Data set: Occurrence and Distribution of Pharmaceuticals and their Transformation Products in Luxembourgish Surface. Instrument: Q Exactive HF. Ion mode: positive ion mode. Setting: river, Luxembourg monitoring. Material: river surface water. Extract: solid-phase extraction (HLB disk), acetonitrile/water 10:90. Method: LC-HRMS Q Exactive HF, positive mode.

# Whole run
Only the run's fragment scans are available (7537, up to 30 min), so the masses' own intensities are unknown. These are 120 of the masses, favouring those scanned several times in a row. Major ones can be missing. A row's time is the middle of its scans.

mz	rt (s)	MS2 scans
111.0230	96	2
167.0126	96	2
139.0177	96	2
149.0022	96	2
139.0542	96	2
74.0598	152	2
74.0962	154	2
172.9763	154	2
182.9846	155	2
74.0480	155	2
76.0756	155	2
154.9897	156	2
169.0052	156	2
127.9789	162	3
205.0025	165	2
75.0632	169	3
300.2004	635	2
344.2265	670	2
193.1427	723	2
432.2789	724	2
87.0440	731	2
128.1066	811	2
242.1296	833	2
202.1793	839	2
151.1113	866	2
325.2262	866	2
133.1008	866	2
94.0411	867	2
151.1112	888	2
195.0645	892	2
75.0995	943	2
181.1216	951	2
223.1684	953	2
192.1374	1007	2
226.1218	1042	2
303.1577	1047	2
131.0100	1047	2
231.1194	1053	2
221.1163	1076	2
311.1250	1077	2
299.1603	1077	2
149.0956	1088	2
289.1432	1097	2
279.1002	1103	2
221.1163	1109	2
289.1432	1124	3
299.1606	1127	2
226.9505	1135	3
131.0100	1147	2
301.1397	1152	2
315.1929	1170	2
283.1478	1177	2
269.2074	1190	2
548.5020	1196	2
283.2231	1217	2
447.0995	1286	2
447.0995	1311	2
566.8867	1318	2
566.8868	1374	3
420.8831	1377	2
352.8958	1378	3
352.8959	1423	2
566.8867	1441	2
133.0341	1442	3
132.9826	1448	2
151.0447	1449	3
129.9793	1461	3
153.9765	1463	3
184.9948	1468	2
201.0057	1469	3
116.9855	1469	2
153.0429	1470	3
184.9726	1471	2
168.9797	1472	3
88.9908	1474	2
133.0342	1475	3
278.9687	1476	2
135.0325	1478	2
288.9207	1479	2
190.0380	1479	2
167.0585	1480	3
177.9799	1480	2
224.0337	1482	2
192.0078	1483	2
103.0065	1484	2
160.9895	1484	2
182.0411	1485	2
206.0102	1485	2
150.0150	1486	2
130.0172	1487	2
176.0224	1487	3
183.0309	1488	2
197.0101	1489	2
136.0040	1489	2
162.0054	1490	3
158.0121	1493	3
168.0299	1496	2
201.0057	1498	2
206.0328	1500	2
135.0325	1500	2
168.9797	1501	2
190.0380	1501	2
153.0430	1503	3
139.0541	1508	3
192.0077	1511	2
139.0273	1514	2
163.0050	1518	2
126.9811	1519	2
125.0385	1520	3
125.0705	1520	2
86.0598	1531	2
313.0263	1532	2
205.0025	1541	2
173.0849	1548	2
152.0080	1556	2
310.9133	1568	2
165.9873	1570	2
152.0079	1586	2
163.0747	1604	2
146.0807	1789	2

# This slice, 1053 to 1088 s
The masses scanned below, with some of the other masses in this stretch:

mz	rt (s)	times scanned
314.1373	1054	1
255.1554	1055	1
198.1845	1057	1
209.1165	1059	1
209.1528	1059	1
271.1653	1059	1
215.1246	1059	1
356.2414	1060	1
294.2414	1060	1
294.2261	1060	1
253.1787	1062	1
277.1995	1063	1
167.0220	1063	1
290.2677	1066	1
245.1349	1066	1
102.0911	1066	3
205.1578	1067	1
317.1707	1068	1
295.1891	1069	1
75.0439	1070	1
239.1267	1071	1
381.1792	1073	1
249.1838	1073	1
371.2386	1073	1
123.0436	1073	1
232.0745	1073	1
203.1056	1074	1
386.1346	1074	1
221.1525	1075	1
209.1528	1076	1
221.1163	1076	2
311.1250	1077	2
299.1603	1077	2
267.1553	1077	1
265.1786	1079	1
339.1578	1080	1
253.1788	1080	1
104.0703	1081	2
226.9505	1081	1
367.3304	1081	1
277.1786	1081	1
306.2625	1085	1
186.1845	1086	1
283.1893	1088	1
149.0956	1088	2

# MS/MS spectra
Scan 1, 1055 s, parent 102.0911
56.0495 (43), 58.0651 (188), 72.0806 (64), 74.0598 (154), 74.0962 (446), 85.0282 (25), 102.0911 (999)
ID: The ion is C5H12NO+. Estimated probability 1.00.
Annotated peaks:
- 56.0495 C3H6N+
- 58.0651 C3H8N+
- 72.0806 C4H10N+
- 74.0598 C3H8NO+
- 74.0962 C4H12N+
- 102.0911 precursor

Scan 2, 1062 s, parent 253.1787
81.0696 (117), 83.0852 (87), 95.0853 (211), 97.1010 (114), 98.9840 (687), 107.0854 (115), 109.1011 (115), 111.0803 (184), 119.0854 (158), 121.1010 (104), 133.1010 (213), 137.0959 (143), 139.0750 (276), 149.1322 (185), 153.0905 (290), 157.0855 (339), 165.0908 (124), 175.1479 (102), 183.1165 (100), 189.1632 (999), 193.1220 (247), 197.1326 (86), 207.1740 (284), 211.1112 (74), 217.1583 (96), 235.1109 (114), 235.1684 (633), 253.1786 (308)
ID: C15H25O3+; most likely C15H24O3 as [M+H]+. No structure assigned. Estimated probability 0.94.
Annotated peaks:
- 81.0696 C6H9+
- 83.0852 C6H11+
- 95.0853 C7H11+
- 97.1010 C7H13+
- 107.0854 C8H11+
- 109.1011 C8H13+
- 111.0803 C7H11O+
- 119.0854 C9H11+
- 121.1010 C9H13+
- 133.1010 C10H13+
- 137.0959 C9H13O+
- 139.0750 C8H11O2+
- 149.1322 C11H17+
- 153.0905 C9H13O2+
- 157.0855 C8H13O3+
- 165.0908 C10H13O2+
- 175.1479 C13H19+
- 183.1165 C14H15+
- 189.1632 C14H21+
- 193.1220 C12H17O2+
- 207.1740 C14H23O+
- 217.1583 C15H21O+
- 235.1684 C15H23O2+
- 253.1786 precursor

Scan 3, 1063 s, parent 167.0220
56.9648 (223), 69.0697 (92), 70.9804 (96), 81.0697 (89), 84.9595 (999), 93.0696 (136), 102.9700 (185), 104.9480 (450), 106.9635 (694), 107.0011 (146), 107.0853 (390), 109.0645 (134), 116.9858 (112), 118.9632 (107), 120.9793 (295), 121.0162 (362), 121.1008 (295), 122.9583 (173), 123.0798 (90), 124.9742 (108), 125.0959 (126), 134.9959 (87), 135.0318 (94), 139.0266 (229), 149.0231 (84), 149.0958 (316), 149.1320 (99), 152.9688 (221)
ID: Reads as inorganic or metal-containing ion. Estimated probability 0.80.

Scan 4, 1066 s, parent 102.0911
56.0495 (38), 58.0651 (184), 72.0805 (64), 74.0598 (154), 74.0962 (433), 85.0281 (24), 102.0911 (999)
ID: The ion is C5H12NO+. Estimated probability 1.00.
Annotated peaks:
- 56.0495 C3H6N+
- 58.0651 C3H8N+
- 72.0805 C4H10N+
- 74.0598 C3H8NO+
- 74.0962 C4H12N+
- 102.0911 precursor

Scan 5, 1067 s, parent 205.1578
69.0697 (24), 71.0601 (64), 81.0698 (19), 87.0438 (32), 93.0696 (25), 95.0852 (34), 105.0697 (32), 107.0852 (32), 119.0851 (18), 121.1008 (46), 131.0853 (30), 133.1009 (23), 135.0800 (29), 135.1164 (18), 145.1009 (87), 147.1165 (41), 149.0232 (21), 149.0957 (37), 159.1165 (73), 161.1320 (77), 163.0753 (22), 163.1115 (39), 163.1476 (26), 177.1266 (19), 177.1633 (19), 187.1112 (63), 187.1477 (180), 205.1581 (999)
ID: The ion is C14H21O+. Estimated probability 1.00.
Annotated peaks:
- 69.0697 C5H9+
- 81.0698 C6H9+
- 93.0696 C7H9+
- 95.0852 C7H11+
- 105.0697 C8H9+
- 107.0852 C8H11+
- 119.0851 C9H11+
- 121.1008 C9H13+
- 131.0853 C10H11+
- 133.1009 C10H13+
- 135.0800 C9H11O+
- 135.1164 C10H15+
- 145.1009 C11H13+
- 147.1165 C11H15+
- 149.0957 C10H13O+
- 159.1165 C12H15+
- 161.1320 C12H17+
- 163.1115 C11H15O+
- 163.1476 C12H19+
- 177.1266 C12H17O+
- 177.1633 C13H21+
- 187.1477 C14H19+
- 205.1581 precursor

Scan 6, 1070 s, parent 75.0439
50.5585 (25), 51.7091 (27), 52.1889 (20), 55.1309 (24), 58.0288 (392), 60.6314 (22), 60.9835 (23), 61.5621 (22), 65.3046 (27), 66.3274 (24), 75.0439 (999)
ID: Tentative composition C3H7O2+.

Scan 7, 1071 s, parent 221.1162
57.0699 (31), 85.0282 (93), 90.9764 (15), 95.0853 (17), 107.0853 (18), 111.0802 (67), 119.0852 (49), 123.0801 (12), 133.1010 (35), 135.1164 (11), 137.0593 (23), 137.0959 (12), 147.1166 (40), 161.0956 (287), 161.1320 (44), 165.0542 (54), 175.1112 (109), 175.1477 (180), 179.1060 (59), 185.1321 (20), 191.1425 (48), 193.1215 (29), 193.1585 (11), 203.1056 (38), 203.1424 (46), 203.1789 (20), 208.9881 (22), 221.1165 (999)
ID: The ion is C13H17O3+. Estimated probability 1.00.
Annotated peaks:
- 57.0699 C4H9+
- 85.0282 C4H5O2+
- 95.0853 C7H11+
- 107.0853 C8H11+
- 111.0802 C7H11O+
- 119.0852 C9H11+
- 123.0801 C8H11O+
- 133.1010 C10H13+
- 137.0593 C8H9O2+
- 137.0959 C9H13O+
- 147.1166 C11H15+
- 161.0956 C11H13O+
- 165.0542 C9H9O3+
- 175.1112 C12H15O+
- 179.1060 C11H15O2+
- 193.1215 C12H17O2+
- 203.1056 C13H15O2+
- 221.1165 precursor

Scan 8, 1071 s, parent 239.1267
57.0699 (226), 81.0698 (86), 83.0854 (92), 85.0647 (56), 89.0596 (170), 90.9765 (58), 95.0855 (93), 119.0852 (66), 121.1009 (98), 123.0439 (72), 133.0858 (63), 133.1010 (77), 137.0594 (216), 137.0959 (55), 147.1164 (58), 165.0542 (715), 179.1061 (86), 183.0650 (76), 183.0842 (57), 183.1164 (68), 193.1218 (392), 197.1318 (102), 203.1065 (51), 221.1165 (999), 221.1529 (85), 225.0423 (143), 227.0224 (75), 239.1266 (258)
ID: The ion is C13H19O4+. Estimated probability 0.97.
Annotated peaks:
- 57.0699 C4H9+
- 81.0698 C6H9+
- 83.0854 C6H11+
- 85.0647 C5H9O+
- 89.0596 C4H9O2+
- 95.0855 C7H11+
- 119.0852 C9H11+
- 121.1009 C9H13+
- 123.0439 C7H7O2+
- 133.0858 C6H13O3+
- 133.1010 C10H13+
- 137.0594 C8H9O2+
- 137.0959 C9H13O+
- 147.1164 C11H15+
- 165.0542 C9H9O3+
- 179.1061 C11H15O2+
- 183.0650 C9H11O4+
- 193.1218 C12H17O2+
- 203.1065 C13H15O2+
- 221.1165 C13H17O3+
- 239.1266 precursor

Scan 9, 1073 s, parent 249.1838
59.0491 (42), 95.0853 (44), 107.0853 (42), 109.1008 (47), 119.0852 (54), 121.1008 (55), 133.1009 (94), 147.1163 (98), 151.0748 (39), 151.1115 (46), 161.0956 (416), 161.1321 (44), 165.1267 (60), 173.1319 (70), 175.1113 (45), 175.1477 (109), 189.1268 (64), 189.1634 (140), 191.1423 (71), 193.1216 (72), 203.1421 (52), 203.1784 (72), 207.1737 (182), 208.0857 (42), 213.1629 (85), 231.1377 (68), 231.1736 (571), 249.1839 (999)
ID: C16H25O2+; most likely C16H24O2 as [M+H]+. No structure assigned. Estimated probability 0.79.
Annotated peaks:
- 59.0491 C3H7O+
- 95.0853 C7H11+
- 107.0853 C8H11+
- 109.1008 C8H13+
- 119.0852 C9H11+
- 121.1008 C9H13+
- 133.1009 C10H13+
- 147.1163 C11H15+
- 151.0748 C9H11O2+
- 151.1115 C10H15O+
- 161.0956 C11H13O+
- 161.1321 C12H17+
- 165.1267 C11H17O+
- 173.1319 C13H17+
- 175.1113 C12H15O+
- 175.1477 C13H19+
- 189.1268 C13H17O+
- 189.1634 C14H21+
- 191.1423 C13H19O+
- 193.1216 C12H17O2+
- 203.1421 C14H19O+
- 203.1784 C15H23+
- 207.1737 C14H23O+
- 213.1629 C16H21+
- 231.1736 C16H23O+
- 249.1839 precursor

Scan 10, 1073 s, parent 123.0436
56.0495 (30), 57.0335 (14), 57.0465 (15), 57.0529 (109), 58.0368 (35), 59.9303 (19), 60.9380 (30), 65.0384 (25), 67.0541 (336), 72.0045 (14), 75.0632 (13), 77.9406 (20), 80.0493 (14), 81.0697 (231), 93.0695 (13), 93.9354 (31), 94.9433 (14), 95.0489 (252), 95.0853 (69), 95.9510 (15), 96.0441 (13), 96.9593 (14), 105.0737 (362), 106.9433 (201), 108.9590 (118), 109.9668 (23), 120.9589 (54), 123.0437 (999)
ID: The ion is C7H7O2+.

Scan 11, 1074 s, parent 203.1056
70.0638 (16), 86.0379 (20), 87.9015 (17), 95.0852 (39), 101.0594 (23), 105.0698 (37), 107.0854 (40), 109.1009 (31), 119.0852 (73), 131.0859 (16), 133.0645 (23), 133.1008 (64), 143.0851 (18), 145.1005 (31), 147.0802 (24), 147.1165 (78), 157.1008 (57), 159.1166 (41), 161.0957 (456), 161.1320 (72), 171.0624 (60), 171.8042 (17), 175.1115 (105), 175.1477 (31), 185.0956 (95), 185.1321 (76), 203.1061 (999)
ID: The ion is C13H15O2+. Estimated probability 1.00.
Annotated peaks:
- 95.0852 C7H11+
- 101.0594 C5H9O2+
- 105.0698 C8H9+
- 107.0854 C8H11+
- 119.0852 C9H11+
- 133.0645 C9H9O+
- 133.1008 C10H13+
- 145.1005 C11H13+
- 147.0802 C10H11O+
- 147.1165 C11H15+
- 157.1008 C12H13+
- 159.1166 C12H15+
- 161.0957 C11H13O+
- 175.1115 C12H15O+
- 185.0956 C13H13O+
- 203.1061 precursor

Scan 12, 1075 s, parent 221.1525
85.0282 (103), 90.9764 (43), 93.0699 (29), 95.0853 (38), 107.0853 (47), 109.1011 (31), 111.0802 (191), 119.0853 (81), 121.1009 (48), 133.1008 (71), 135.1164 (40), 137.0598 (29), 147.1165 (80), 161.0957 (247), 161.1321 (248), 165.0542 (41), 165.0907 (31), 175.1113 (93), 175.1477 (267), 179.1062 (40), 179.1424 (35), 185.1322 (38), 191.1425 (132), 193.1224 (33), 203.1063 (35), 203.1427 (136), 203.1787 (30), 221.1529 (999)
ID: The ion is C14H21O2+. Estimated probability 1.00.
Annotated peaks:
- 85.0282 C4H5O2+
- 93.0699 C7H9+
- 95.0853 C7H11+
- 107.0853 C8H11+
- 109.1011 C8H13+
- 111.0802 C7H11O+
- 119.0853 C9H11+
- 121.1009 C9H13+
- 133.1008 C10H13+
- 135.1164 C10H15+
- 137.0598 C8H9O2+
- 147.1165 C11H15+
- 161.0957 C11H13O+
- 161.1321 C12H17+
- 165.0907 C10H13O2+
- 175.1113 C12H15O+
- 175.1477 C13H19+
- 179.1062 C11H15O2+
- 179.1424 C12H19O+
- 185.1322 C14H17+
- 191.1425 C13H19O+
- 193.1224 C12H17O2+
- 203.1427 C14H19O+
- 221.1529 precursor

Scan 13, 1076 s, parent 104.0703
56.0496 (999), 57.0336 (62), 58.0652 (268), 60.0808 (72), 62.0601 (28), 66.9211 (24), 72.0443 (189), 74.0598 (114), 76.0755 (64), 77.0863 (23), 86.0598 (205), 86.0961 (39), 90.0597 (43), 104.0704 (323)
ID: The ion is C4H10NO2+. Estimated probability 1.00.
Annotated peaks:
- 56.0496 C3H6N+
- 57.0336 C3H5O+
- 58.0652 C3H8N+
- 60.0808 C3H10N+
- 72.0443 C3H6NO+
- 74.0598 C3H8NO+
- 76.0755 C3H10NO+
- 86.0598 C4H8NO+
- 104.0704 precursor

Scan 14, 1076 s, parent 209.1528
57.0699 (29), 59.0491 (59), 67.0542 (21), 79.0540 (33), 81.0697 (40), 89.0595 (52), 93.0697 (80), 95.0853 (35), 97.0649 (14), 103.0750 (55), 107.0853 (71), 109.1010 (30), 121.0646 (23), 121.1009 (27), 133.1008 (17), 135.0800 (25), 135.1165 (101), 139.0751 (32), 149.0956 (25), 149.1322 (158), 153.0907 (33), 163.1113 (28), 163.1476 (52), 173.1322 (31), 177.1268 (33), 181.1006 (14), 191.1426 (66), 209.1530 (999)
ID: The ion is C13H21O2+. Estimated probability 1.00.
Annotated peaks:
- 57.0699 C4H9+
- 59.0491 C3H7O+
- 67.0542 C5H7+
- 79.0540 C6H7+
- 81.0697 C6H9+
- 93.0697 C7H9+
- 95.0853 C7H11+
- 97.0649 C6H9O+
- 103.0750 C5H11O2+
- 107.0853 C8H11+
- 109.1010 C8H13+
- 121.0646 C8H9O+
- 121.1009 C9H13+
- 133.1008 C10H13+
- 135.0800 C9H11O+
- 135.1165 C10H15+
- 139.0751 C8H11O2+
- 149.0956 C10H13O+
- 149.1322 C11H17+
- 153.0907 C9H13O2+
- 163.1113 C11H15O+
- 163.1476 C12H19+
- 173.1322 C13H17+
- 177.1268 C12H17O+
- 191.1426 C13H19O+
- 209.1530 precursor

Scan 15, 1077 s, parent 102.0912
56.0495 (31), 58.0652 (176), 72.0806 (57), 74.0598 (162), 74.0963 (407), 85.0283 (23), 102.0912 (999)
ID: The ion is C5H12NO+. Estimated probability 1.00.
Annotated peaks:
- 56.0495 C3H6N+
- 58.0652 C3H8N+
- 72.0806 C4H10N+
- 74.0598 C3H8NO+
- 74.0963 C4H12N+
- 102.0912 precursor

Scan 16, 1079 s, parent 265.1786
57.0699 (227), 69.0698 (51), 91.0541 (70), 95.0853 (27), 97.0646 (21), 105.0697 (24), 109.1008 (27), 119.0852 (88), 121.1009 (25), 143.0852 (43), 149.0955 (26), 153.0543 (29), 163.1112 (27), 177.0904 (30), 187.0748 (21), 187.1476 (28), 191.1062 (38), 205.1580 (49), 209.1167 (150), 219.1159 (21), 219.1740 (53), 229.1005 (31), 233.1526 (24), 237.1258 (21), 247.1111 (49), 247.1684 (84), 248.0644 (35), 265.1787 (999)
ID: The ion is C16H25O3+. Estimated probability 0.99.
Annotated peaks:
- 57.0699 C4H9+
- 69.0698 C5H9+
- 91.0541 C7H7+
- 95.0853 C7H11+
- 97.0646 C6H9O+
- 105.0697 C8H9+
- 109.1008 C8H13+
- 119.0852 C9H11+
- 121.1009 C9H13+
- 143.0852 C11H11+
- 149.0955 C10H13O+
- 153.0543 C8H9O3+
- 163.1112 C11H15O+
- 177.0904 C11H13O2+
- 187.1476 C14H19+
- 191.1062 C12H15O2+
- 205.1580 C14H21O+
- 209.1167 C12H17O3+
- 219.1740 C15H23O+
- 233.1526 C15H21O2+
- 247.1684 C16H23O2+
- 265.1787 precursor

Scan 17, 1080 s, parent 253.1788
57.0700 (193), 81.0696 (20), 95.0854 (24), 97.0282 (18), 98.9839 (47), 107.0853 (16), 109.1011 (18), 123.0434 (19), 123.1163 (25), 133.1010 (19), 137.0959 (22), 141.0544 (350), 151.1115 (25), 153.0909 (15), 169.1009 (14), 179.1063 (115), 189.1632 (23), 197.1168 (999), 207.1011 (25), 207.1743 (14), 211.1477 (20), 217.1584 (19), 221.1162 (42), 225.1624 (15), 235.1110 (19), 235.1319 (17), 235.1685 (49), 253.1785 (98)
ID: C15H25O3+; most likely C15H24O3 as [M+H]+. No structure assigned. Estimated probability 0.93.
Annotated peaks:
- 57.0700 C4H9+
- 141.0544 C7H9O3+
- 179.1063 C11H15O2+
- 197.1168 C11H17O3+
- 235.1685 C15H23O2+
- 253.1785 precursor

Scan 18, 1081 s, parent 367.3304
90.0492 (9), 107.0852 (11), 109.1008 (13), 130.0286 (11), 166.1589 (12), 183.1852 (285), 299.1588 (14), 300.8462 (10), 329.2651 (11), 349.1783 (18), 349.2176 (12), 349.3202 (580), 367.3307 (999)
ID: [M+H]+ of C22H42N2O2, probably 1,13-diazacyclotetracosane-2,14-dione, O=C1CCCCCCCCCCNC(=O)CCCCCCCCCCN1. Estimated probability 0.75.
Structure candidates for C22H42N2O2 [M+H]+, most likely first:
- 1,13-diazacyclotetracosane-2,14-dione, O=C1CCCCCCCCCCNC(=O)CCCCCCCCCCN1 (0.75)
- not listed (0.25)
Annotated peaks:
- 183.1852 C11H23N2+
- 349.3202 C22H41N2O+
- 367.3307 precursor

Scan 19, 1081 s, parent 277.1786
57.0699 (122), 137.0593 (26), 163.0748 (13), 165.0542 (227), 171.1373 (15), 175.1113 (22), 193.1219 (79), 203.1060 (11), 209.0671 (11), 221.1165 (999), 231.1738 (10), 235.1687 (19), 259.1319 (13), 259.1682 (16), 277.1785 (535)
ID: The ion is C17H25O3+. Estimated probability 1.00.
Annotated peaks:
- 57.0699 C4H9+
- 165.0542 C9H9O3+
- 193.1219 C12H17O2+
- 221.1165 C13H17O3+
- 277.1785 precursor

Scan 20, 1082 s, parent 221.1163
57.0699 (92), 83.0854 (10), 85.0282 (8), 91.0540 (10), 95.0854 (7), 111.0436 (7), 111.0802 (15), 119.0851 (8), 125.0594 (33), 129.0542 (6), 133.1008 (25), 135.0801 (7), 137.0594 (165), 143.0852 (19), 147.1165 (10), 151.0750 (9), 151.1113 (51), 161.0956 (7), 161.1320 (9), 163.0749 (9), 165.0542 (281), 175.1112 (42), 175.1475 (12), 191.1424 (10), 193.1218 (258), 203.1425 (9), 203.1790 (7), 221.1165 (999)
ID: The ion is C13H17O3+. Estimated probability 1.00.
Annotated peaks:
- 57.0699 C4H9+
- 111.0802 C7H11O+
- 125.0594 C7H9O2+
- 133.1008 C10H13+
- 137.0594 C8H9O2+
- 143.0852 C11H11+
- 151.1113 C10H15O+
- 165.0542 C9H9O3+
- 175.1112 C12H15O+
- 193.1218 C12H17O2+
- 221.1165 precursor

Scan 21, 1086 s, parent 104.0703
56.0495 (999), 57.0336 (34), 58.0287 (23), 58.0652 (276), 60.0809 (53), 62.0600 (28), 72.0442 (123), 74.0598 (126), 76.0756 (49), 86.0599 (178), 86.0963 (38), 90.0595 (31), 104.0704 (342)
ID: The ion is C4H10NO2+. Estimated probability 1.00.
Annotated peaks:
- 56.0495 C3H6N+
- 58.0652 C3H8N+
- 60.0809 C3H10N+
- 72.0442 C3H6NO+
- 74.0598 C3H8NO+
- 76.0756 C3H10NO+
- 86.0599 C4H8NO+
- 104.0704 precursor

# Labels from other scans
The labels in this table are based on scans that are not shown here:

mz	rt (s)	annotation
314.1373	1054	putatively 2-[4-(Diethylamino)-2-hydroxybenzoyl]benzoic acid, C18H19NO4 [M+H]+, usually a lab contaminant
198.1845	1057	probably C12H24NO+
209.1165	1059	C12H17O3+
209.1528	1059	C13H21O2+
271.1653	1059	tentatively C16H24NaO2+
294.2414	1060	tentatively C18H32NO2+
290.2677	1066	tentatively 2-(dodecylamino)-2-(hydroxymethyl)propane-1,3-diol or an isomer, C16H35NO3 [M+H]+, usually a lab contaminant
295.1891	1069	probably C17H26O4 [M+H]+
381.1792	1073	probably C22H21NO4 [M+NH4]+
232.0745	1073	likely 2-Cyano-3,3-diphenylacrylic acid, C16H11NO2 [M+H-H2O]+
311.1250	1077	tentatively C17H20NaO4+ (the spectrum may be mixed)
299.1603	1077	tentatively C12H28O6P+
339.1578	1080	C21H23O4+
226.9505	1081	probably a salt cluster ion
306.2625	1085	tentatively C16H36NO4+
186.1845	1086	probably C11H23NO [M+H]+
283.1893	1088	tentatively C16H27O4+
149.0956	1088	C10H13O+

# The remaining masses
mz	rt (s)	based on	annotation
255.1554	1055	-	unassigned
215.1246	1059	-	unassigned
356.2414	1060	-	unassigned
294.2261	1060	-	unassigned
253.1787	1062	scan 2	probably C15H24O3 [M+H]+
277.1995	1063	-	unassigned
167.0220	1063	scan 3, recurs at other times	probably an inorganic or metal-containing ion (perhaps background, or a peak's tail)
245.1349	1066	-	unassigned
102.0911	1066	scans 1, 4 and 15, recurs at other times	C5H12NO+ (perhaps background, or a peak's tail)
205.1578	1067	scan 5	C14H21O+
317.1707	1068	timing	probably [M+Na]+ of the molecule that gives 295.1891 (C17H26O4)
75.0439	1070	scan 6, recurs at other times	tentatively C3H7O2+ (perhaps background, or a peak's tail)
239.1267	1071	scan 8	C13H19O4+
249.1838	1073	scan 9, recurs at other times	probably C16H24O2 [M+H]+ (perhaps background, or a peak's tail)
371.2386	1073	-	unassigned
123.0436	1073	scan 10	probably C7H7O2+
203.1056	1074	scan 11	C13H15O2+
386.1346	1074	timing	probably [M+Na]+ of the molecule that gives 381.1792 (C22H21NO4)
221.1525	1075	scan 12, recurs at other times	C14H21O2+ (perhaps background, or a peak's tail)
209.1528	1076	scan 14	C13H21O2+
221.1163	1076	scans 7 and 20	C13H17O3+
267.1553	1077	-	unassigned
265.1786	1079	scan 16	C16H25O3+
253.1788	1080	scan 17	probably C15H24O3 [M+H]+
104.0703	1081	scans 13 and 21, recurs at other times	C4H10NO2+ (perhaps background, or a peak's tail)
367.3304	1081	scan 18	likely 1,13-diazacyclotetracosane-2,14-dione, C22H42N2O2 [M+H]+, usually a lab contaminant
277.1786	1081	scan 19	C17H25O3+

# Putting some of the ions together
- At 1069 s, 2 masses probably come from one molecule, C17H26O4: 295.1891 [M+H]+ and 317.1707 [M+Na]+.
- At 1073 s, 2 masses probably come from one molecule, C22H21NO4: 381.1792 [M+NH4]+ and 386.1346 [M+Na]+.